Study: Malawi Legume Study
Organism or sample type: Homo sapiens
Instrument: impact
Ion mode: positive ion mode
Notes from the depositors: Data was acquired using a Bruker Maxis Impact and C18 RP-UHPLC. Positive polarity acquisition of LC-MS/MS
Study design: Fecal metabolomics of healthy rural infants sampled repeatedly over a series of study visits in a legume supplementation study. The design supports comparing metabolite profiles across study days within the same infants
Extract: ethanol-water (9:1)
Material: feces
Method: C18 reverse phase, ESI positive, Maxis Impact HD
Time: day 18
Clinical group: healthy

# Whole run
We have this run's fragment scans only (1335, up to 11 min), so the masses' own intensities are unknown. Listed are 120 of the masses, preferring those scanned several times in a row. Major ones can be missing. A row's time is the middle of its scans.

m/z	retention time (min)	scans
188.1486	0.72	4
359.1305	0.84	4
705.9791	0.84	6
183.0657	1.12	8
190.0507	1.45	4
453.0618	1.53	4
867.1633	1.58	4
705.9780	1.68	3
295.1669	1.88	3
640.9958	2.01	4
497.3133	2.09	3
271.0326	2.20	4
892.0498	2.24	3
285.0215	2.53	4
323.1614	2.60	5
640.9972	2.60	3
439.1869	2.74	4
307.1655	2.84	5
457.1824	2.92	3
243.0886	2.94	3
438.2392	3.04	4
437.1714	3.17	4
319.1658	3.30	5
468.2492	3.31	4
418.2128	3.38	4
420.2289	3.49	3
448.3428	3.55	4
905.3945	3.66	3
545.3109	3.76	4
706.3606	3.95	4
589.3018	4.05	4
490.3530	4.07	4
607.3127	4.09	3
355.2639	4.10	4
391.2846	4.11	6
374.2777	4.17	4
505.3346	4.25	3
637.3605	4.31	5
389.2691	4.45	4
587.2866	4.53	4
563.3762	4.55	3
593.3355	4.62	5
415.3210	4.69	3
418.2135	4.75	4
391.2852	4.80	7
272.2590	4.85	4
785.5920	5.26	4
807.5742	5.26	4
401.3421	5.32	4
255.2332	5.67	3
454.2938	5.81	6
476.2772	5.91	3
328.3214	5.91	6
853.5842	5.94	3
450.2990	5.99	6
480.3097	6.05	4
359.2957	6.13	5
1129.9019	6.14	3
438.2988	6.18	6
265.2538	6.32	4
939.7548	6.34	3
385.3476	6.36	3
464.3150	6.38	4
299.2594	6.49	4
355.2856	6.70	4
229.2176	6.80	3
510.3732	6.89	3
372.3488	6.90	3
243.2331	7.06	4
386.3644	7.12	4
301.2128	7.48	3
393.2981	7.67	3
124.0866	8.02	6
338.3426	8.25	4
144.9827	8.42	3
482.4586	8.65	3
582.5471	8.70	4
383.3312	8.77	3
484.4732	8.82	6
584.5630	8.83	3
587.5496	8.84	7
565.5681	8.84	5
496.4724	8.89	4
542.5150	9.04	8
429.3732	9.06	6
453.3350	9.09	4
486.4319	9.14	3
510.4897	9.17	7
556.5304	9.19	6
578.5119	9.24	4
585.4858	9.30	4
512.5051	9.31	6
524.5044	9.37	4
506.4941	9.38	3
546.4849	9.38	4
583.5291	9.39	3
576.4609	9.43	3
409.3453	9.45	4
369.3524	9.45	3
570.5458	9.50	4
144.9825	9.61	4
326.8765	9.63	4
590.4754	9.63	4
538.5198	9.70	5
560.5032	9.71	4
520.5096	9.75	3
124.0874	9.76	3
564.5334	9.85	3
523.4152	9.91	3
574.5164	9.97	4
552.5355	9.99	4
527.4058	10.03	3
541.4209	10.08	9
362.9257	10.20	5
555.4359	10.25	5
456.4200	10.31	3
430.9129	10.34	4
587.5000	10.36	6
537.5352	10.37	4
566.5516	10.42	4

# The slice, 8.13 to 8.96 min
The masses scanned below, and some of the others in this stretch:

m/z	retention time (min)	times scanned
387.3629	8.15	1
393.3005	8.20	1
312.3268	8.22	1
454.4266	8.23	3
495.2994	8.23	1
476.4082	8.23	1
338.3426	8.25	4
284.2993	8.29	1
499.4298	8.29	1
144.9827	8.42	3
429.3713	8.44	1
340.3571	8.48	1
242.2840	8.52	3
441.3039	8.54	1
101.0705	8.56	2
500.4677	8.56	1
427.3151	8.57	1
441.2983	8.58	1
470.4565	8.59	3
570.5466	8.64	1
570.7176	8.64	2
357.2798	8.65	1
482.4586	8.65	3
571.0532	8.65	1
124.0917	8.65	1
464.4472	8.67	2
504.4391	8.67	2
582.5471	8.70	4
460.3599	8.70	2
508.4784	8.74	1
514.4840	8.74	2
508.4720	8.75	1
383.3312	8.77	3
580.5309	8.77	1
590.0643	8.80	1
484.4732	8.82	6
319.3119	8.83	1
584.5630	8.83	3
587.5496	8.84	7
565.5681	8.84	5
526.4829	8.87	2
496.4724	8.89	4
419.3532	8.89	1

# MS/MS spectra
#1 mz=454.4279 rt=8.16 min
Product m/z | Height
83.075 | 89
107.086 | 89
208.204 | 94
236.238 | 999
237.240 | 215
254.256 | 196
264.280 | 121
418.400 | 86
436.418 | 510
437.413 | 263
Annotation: Tentatively the lipid Cer 28:1;O2 (C28H55NO3, [M+H]+).
Assigned peaks:
m/z 107.086 C8H11+
m/z 208.204 C14H26N+
m/z 236.238 C16H30N+
m/z 418.400 C28H52NO+ (2 H2O lost)
m/z 436.418 C28H54NO2+ (H2O lost)

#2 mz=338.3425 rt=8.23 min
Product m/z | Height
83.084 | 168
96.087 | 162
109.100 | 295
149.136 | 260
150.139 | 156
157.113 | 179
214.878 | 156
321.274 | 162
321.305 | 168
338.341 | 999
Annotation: Best ion formula, uncertain: C22H44NO+.

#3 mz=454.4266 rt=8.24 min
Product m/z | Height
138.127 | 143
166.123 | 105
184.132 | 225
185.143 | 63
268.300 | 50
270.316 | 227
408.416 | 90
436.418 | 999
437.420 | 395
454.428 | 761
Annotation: [M+H]+ of C28H55NO3; a weak lead is 10-(octadecylamino)-10-oxodecanoic acid, CCCCCCCCCCCCCCCCCCNC(=O)CCCCCCCCC(=O)O or something close to it. Class: Fatty Acyls.
Assigned peaks:
m/z 138.127 C9H16N+
m/z 166.123 C10H16NO+
m/z 184.132 C10H18NO2+
m/z 268.300 C18H38N+
m/z 270.316 C18H40N+
m/z 436.418 C28H54NO2+ (H2O lost)
m/z 454.428 C28H56NO3+ (precursor)

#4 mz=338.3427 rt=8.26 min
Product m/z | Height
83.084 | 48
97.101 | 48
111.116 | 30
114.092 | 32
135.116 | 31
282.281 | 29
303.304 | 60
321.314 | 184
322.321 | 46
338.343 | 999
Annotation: Ion C22H44NO+, likely [M+H]+ of C22H43NO; structure open. Class: Fatty Acyls.
Assigned peaks:
m/z 83.084 C6H11+
m/z 97.101 C7H13+
m/z 111.116 C8H15+
m/z 114.092 C6H12NO+
m/z 135.116 C10H15+
m/z 282.281 C18H36NO+ (C4H8 lost)
m/z 303.304 C22H39+ (H2O + NH3 lost)
m/z 321.314 C22H41O+ (NH3 lost)
m/z 338.343 C22H44NO+ (precursor)

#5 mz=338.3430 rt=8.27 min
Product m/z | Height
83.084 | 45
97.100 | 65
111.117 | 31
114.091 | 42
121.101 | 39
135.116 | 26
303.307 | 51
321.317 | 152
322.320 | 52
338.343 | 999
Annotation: Ion C22H44NO+, likely [M+H]+ of C22H43NO; structure open. Class: Fatty Acyls.
Assigned peaks:
m/z 83.084 C6H11+
m/z 97.100 C7H13+
m/z 111.117 C8H15+
m/z 114.091 C6H12NO+
m/z 121.101 C9H13+
m/z 135.116 C10H15+
m/z 303.307 C22H39+ (H2O + NH3 lost)
m/z 321.317 C22H41O+ (NH3 lost)
m/z 338.343 C22H44NO+ (precursor)

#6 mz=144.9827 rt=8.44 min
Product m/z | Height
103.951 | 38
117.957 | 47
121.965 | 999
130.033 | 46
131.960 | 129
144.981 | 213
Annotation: Reads as inorganic or metal-containing ion.

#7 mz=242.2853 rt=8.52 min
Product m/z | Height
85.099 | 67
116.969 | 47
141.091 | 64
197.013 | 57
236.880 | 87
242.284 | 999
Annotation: Best ion formula, uncertain: C16H36N+.

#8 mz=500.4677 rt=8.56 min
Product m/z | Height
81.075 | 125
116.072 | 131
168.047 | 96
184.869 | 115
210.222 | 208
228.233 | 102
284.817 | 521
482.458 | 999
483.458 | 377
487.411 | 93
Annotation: Losses from the precursor: H2O to 482.458. Small ions: 116.072 C5H10NO2+. No formula scored well. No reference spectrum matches.

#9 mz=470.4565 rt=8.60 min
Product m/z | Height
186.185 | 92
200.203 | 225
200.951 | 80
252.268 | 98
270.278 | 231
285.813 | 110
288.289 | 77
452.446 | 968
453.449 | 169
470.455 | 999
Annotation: Probably Cer 29:0;O2, C29H59NO3, as [M+H]+.
Assigned peaks:
m/z 186.185 C11H24NO+
m/z 252.268 C17H34N+
m/z 270.278 C17H36NO+
m/z 288.289 C17H38NO2+
m/z 452.446 C29H58NO2+ (H2O lost)
m/z 470.455 C29H60NO3+ (precursor)

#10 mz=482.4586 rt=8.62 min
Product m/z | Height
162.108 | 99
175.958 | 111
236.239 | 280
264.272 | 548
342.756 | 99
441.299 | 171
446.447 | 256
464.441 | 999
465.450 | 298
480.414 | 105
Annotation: Best ion formula, uncertain: C30H60NO3+. Another ion of the same compound would help confirm this.

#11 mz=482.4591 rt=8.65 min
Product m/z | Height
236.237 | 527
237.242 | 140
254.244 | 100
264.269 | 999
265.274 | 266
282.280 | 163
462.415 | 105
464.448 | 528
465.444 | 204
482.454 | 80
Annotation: Lipid: Cer 30:1;O2 (C30H59NO3, [M+H]+).
Assigned peaks:
m/z 236.237 C16H30N+
m/z 264.269 C18H34N+
m/z 282.280 C18H36NO+
m/z 464.448 C30H58NO2+ (H2O lost)
m/z 482.454 C30H60NO3+ (precursor)

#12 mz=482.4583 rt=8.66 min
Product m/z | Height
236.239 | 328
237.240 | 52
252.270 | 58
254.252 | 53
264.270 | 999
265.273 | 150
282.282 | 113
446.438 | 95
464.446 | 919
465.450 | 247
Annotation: ceramide; Cer 30:1;O2; C30H59NO3; [M+H]+.
Assigned peaks:
m/z 236.239 C16H30N+
m/z 252.270 C17H34N+
m/z 264.270 C18H34N+
m/z 282.282 C18H36NO+
m/z 446.438 C30H56NO+ (2 H2O lost)
m/z 464.446 C30H58NO2+ (H2O lost)

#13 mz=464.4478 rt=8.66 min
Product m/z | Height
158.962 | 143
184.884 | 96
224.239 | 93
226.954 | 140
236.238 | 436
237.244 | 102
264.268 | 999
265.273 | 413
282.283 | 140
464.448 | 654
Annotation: Comes out with scan 11, and together they fit one molecule, C30H59NO3, as [M+H]+ there and [M+H-H2O]+ here. That would make the ion C30H58NO2+.
Assigned peaks:
m/z 224.239 C15H30N+
m/z 236.238 C16H30N+
m/z 264.268 C18H34N+
m/z 282.283 C18H36NO+
m/z 464.448 C30H58NO2+ (precursor)

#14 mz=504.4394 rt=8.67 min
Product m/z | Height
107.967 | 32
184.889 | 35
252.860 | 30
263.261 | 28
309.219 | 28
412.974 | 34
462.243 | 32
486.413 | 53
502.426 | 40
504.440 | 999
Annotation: Comes out with scan 11, and the two masses fit one molecule, C30H59NO3, as [M+H]+ there and [M+Na]+ here. The ion is then C30H59NNaO3+.

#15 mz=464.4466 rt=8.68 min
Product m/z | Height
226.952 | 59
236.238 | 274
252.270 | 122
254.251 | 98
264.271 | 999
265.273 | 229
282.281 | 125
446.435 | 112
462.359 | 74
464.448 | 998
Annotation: Appears at about the same time as scan 11, and the two masses fit one molecule, C30H59NO3, as [M+H]+ there and [M+H-H2O]+ here. So this ion is probably C30H58NO2+.
Assigned peaks:
m/z 236.238 C16H30N+
m/z 252.270 C17H34N+
m/z 254.251 C16H32NO+
m/z 264.271 C18H34N+
m/z 282.281 C18H36NO+
m/z 446.435 C30H56NO+ (H2O lost)
m/z 464.448 C30H58NO2+ (precursor)

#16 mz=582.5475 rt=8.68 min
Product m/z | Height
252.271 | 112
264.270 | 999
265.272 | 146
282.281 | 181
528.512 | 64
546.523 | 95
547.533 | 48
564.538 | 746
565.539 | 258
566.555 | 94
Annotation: Ion C36H72NO4+, likely [M+H]+ of C36H71NO4; structure open. Class: Sphingolipids.
Assigned peaks:
m/z 252.271 C17H34N+
m/z 264.270 C18H34N+
m/z 282.281 C18H36NO+
m/z 528.512 C36H66NO+ (3 H2O lost)
m/z 546.523 C36H68NO2+ (2 H2O lost)
m/z 564.538 C36H70NO3+ (H2O lost)

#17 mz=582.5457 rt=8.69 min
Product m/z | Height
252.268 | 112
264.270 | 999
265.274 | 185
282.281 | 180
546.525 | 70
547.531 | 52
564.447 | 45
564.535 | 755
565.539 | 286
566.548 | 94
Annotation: Ion C36H72NO4+, likely [M+H]+ of C36H71NO4; structure open. Class: Sphingolipids.
Assigned peaks:
m/z 252.268 C17H34N+
m/z 264.270 C18H34N+
m/z 282.281 C18H36NO+
m/z 546.525 C36H68NO2+ (2 H2O lost)
m/z 564.535 C36H70NO3+ (H2O lost)

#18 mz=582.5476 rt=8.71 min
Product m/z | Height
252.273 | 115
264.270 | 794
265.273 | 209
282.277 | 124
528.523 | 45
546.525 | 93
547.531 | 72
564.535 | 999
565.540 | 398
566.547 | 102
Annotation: Ion C36H72NO4+, likely [M+H]+ of C36H71NO4; structure open. Class: Sphingolipids.
Assigned peaks:
m/z 264.270 C18H34N+
m/z 282.277 C18H36NO+
m/z 546.525 C36H68NO2+ (2 H2O lost)
m/z 564.535 C36H70NO3+ (H2O lost)

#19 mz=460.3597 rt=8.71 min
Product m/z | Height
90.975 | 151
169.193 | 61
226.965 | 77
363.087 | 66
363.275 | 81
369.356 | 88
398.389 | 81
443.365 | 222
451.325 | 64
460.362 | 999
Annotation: Small ions: 169.193 C12H25+. No formula scored well. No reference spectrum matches.

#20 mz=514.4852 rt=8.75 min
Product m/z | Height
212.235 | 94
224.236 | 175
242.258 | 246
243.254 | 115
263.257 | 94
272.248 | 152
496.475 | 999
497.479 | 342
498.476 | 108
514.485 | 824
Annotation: Ion C31H64NO4+, likely [M+H]+ of C31H63NO4; structure open.
Assigned peaks:
m/z 224.236 C15H30N+
m/z 496.475 C31H62NO3+ (H2O lost)
m/z 514.485 C31H64NO4+ (precursor)

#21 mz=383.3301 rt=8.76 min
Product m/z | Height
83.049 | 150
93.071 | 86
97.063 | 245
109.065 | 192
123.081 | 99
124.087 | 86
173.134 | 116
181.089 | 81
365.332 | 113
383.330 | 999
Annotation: Best ion formula, uncertain: C27H43O+. This scan alone may not settle the call.

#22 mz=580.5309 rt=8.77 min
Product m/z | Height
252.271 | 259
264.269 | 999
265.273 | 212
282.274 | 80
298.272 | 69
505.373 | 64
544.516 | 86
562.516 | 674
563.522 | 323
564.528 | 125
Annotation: Ion C36H70NO4+, likely [M+H]+ of C36H69NO4; structure open. Class: Sphingolipids.
Assigned peaks:
m/z 252.271 C17H34N+
m/z 264.269 C18H34N+
m/z 298.272 C18H36NO2+
m/z 562.516 C36H68NO3+ (H2O lost)

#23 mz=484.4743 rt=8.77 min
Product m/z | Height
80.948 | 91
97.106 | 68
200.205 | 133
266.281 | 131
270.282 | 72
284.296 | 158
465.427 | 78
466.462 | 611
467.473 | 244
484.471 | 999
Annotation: Ion C30H62NO3+, likely [M+H]+ of C30H61NO3; structure open. Class: Sphingolipids.
Assigned peaks:
m/z 270.282 C17H36NO+
m/z 284.296 C18H38NO+
m/z 466.462 C30H60NO2+ (H2O lost)
m/z 484.471 C30H62NO3+ (precursor)

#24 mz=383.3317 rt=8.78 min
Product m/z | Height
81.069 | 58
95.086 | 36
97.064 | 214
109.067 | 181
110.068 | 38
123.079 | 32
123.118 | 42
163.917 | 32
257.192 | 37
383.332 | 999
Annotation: Best ion formula, uncertain: C27H43O+. Class: Steroids and steroid derivatives.
Structure candidates for C27H42O [M+H]+, most likely first:
CCCCC=CC(C)C1CCC2C3CCC4=CC(=O)CCC4(C)C3CCC12C: 0.14
CC(=CCCC(C)C)C1CCC2C3CCC4=CC(=O)CCC4(C)C3CCC12C: 0.13
CCC(C)C=CC(C)C1CCC2C3CCC4=CC(=O)CCC4(C)C3CCC12C: 0.11
C=C(CCCC(C)C)C1CCC2C3CCC4=CC(=O)CCC4(C)C3CCC12C: 0.08
C=C(C)CCCC(C)C1CCC2C3CCC4=CC(=O)CCC4(C)C3CCC12C: 0.05
other: 0.49
Assigned peaks:
m/z 81.069 C6H9+
m/z 95.086 C7H11+
m/z 97.064 C6H9O+
m/z 123.079 C8H11O+
m/z 123.118 C9H15+
m/z 257.192 C18H25O+
m/z 383.332 C27H43O+ (precursor)

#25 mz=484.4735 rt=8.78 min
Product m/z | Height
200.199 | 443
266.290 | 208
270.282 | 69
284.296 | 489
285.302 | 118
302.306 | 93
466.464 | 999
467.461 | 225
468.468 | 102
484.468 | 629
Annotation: [M+H]+ of C30H61NO3. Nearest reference: Cer 30:0;O2; the fit is partial. (ceramide).
Assigned peaks:
m/z 200.199 C12H26NO+
m/z 284.296 C18H38NO+
m/z 302.306 C18H40NO2+
m/z 466.464 C30H60NO2+ (H2O lost)
m/z 484.468 C30H62NO3+ (precursor)

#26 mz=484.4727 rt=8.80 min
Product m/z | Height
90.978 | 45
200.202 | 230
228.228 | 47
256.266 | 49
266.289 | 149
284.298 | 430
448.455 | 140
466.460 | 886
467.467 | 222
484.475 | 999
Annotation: Level 3: C30H61NO3 | [M+H]+ | Cer 30:0;O2 or isomer. Belongs to ceramide.
Assigned peaks:
m/z 200.202 C12H26NO+
m/z 284.298 C18H38NO+
m/z 448.455 C30H58NO+ (2 H2O lost)
m/z 466.460 C30H60NO2+ (H2O lost)
m/z 484.475 C30H62NO3+ (precursor)

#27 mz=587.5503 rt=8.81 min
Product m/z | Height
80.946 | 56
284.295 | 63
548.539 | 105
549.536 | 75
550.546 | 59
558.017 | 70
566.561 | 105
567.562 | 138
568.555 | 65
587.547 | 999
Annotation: Best ion formula, uncertain: C36H72N2NaO2+. Another ion of the same compound would help confirm this.

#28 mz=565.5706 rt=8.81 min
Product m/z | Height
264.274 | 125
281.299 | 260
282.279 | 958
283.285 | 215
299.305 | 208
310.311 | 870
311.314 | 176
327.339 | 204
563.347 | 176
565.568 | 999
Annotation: [M+H]+ of C36H72N2O2; a weak lead is N-[2-(hexadecanoylamino)ethyl]octadecanamide, CCCCCCCCCCCCCCCCCC(=O)NCCNC(=O)CCCCCCCCCCCCCCC or something close to it. This scan alone may not settle the call.
Assigned peaks:
m/z 282.279 C18H36NO+
m/z 299.305 C18H39N2O+
m/z 310.311 C20H40NO+
m/z 327.339 C20H43N2O+
m/z 565.568 C36H73N2O2+ (precursor)

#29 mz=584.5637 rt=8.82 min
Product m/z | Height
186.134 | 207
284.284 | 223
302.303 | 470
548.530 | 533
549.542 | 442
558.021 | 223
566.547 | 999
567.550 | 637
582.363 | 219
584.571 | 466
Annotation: Composition C36H74NO4+; not identified further. Much of the strong signal is not assigned to this ion.

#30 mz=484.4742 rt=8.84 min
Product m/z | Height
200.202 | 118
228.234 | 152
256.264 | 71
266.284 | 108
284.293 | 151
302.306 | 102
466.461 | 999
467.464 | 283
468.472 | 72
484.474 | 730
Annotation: C30H61NO3, [M+H]+: Cer 30:0;O2 or an isomer (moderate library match). Class: ceramide.
Assigned peaks:
m/z 200.202 C12H26NO+
m/z 266.284 C18H36N+
m/z 284.293 C18H38NO+
m/z 302.306 C18H40NO2+
m/z 466.461 C30H60NO2+ (H2O lost)
m/z 484.474 C30H62NO3+ (precursor)

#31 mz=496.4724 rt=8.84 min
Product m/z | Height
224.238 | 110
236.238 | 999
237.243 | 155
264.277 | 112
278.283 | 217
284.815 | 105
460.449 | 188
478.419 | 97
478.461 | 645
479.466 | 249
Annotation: Ion C31H62NO3+, likely [M+H]+ of C31H61NO3; structure open. Class: Sphingolipids.
Assigned peaks:
m/z 224.238 C15H30N+
m/z 236.238 C16H30N+
m/z 278.283 C19H36N+
m/z 460.449 C31H58NO+ (2 H2O lost)
m/z 478.461 C31H60NO2+ (H2O lost)

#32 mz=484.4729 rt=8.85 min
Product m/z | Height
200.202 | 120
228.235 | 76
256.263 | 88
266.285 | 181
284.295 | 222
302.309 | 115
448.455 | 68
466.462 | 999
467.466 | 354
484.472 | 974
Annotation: Tentative: Cer 30:0;O2 (C30H61NO3, [M+H]+). (ceramide).
Assigned peaks:
m/z 200.202 C12H26NO+
m/z 266.285 C18H36N+
m/z 284.295 C18H38NO+
m/z 302.309 C18H40NO2+
m/z 448.455 C30H58NO+ (2 H2O lost)
m/z 466.462 C30H60NO2+ (H2O lost)
m/z 484.472 C30H62NO3+ (precursor)

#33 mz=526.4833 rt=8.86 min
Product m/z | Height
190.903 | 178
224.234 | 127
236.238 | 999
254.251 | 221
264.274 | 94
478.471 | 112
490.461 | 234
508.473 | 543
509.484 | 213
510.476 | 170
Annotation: Composition C32H64NO4+; not identified further.
Assigned peaks:
m/z 236.238 C16H30N+
m/z 490.461 C32H60NO2+ (2 H2O lost)
m/z 508.473 C32H62NO3+ (H2O lost)

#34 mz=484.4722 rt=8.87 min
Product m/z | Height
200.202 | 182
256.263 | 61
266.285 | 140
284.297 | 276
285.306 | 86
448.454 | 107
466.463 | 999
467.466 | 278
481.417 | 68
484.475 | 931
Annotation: [M+H]+ of C30H61NO3. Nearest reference: Cer 30:0;O2; the fit is partial. Compound class: ceramide.
Assigned peaks:
m/z 200.202 C12H26NO+
m/z 266.285 C18H36N+
m/z 284.297 C18H38NO+
m/z 448.454 C30H58NO+ (2 H2O lost)
m/z 466.463 C30H60NO2+ (H2O lost)
m/z 484.475 C30H62NO3+ (precursor)

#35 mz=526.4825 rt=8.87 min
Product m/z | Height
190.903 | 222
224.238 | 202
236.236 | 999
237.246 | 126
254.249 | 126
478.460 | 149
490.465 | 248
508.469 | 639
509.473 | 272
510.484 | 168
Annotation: Composition C32H64NO4+; not identified further.
Assigned peaks:
m/z 224.238 C15H30N+
m/z 236.236 C16H30N+
m/z 254.249 C16H32NO+
m/z 478.460 C31H60NO2+ (CH4O2 lost)
m/z 490.465 C32H60NO2+ (2 H2O lost)
m/z 508.469 C32H62NO3+ (H2O lost)

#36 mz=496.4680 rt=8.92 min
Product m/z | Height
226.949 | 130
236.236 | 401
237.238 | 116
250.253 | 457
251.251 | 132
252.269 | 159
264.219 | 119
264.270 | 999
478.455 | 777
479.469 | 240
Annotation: Ion C31H62NO3+, likely [M+H]+ of C31H61NO3; structure open. This scan alone may not settle the call.
Assigned peaks:
m/z 236.236 C16H30N+
m/z 250.253 C17H32N+
m/z 252.269 C17H34N+
m/z 264.270 C18H34N+

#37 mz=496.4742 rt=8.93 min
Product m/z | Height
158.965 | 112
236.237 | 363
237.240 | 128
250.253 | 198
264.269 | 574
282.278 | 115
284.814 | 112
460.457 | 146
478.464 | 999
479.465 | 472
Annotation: Cer 31:1;O2, C31H61NO3, [M+H]+; ceramide by its class-specific fragments.
Assigned peaks:
m/z 236.237 C16H30N+
m/z 250.253 C17H32N+
m/z 264.269 C18H34N+
m/z 282.278 C18H36NO+
m/z 460.457 C31H58NO+ (2 H2O lost)
m/z 478.464 C31H60NO2+ (H2O lost)

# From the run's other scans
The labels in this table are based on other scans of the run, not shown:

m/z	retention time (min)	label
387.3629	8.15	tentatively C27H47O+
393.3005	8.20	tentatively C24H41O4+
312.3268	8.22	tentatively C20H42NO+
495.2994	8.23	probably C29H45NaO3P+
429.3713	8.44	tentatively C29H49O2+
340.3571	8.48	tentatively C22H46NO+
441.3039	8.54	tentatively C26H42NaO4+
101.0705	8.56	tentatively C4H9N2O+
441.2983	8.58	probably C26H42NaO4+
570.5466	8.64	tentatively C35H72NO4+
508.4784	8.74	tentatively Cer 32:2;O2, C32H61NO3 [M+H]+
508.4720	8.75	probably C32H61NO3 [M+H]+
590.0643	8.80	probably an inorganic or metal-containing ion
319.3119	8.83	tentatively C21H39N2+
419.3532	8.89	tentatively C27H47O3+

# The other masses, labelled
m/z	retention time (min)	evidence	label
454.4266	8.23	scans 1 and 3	tentatively Cer 28:1;O2, C28H55NO3 [M+H]+
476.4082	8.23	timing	probably [M+Na]+ of the molecule that gives 454.4266 (tentatively Cer 28:1;O2)
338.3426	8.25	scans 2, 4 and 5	probably C22H43NO [M+H]+
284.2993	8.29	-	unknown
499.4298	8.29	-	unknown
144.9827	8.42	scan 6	probably an inorganic or metal-containing ion
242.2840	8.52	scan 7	tentatively C16H36N+
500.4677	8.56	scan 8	unknown
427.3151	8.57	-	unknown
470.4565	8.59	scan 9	likely Cer 29:0;O2, C29H59NO3 [M+H]+
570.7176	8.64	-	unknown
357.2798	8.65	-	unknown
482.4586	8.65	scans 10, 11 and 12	Cer 30:1;O2, C30H59NO3 [M+H]+
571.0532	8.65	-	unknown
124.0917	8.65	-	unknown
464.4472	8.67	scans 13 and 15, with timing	probably [M+H-H2O]+ of the molecule that gives 482.4586 (Cer 30:1;O2)
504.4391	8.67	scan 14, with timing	probably [M+Na]+ of the molecule that gives 482.4586 (Cer 30:1;O2)
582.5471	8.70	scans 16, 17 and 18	probably C36H71NO4 [M+H]+
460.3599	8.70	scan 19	unknown
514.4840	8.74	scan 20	probably C31H63NO4 [M+H]+
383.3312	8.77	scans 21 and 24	tentatively C27H43O+
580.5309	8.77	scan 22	probably C36H69NO4 [M+H]+
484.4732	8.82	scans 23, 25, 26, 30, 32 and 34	tentatively Cer 30:0;O2 or an isomer, C30H61NO3 [M+H]+
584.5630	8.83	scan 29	probably C36H74NO4+ (the spectrum may be mixed)
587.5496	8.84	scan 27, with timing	probably [M+Na]+ of the molecule that gives 565.5681 (tentatively N-[2-(hexadecanoylamino)ethyl]octadecanamide or an isomer), usually a lab contaminant
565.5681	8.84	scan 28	tentatively N-[2-(hexadecanoylamino)ethyl]octadecanamide or an isomer, C36H72N2O2 [M+H]+, usually a lab contaminant
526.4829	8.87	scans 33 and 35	C32H64NO4+
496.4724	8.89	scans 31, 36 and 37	Cer 31:1;O2, C31H61NO3 [M+H]+

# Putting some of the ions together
- At 8.23 min, 2 masses probably come from one molecule, tentatively Cer 28:1;O2 (C28H55NO3): 454.4266 [M+H]+ and 476.4082 [M+Na]+.
- At 8.65 min, 3 masses probably come from one molecule, Cer 30:1;O2 (C30H59NO3): 482.4586 [M+H]+, 504.4391 [M+Na]+ and 464.4472 [M+H-H2O]+.
- At 8.84 min, 2 masses probably come from one molecule, tentatively N-[2-(hexadecanoylamino)ethyl]octadecanamide or an isomer (C36H72N2O2), usually a lab contaminant: 565.5681 [M+H]+ and 587.5496 [M+Na]+.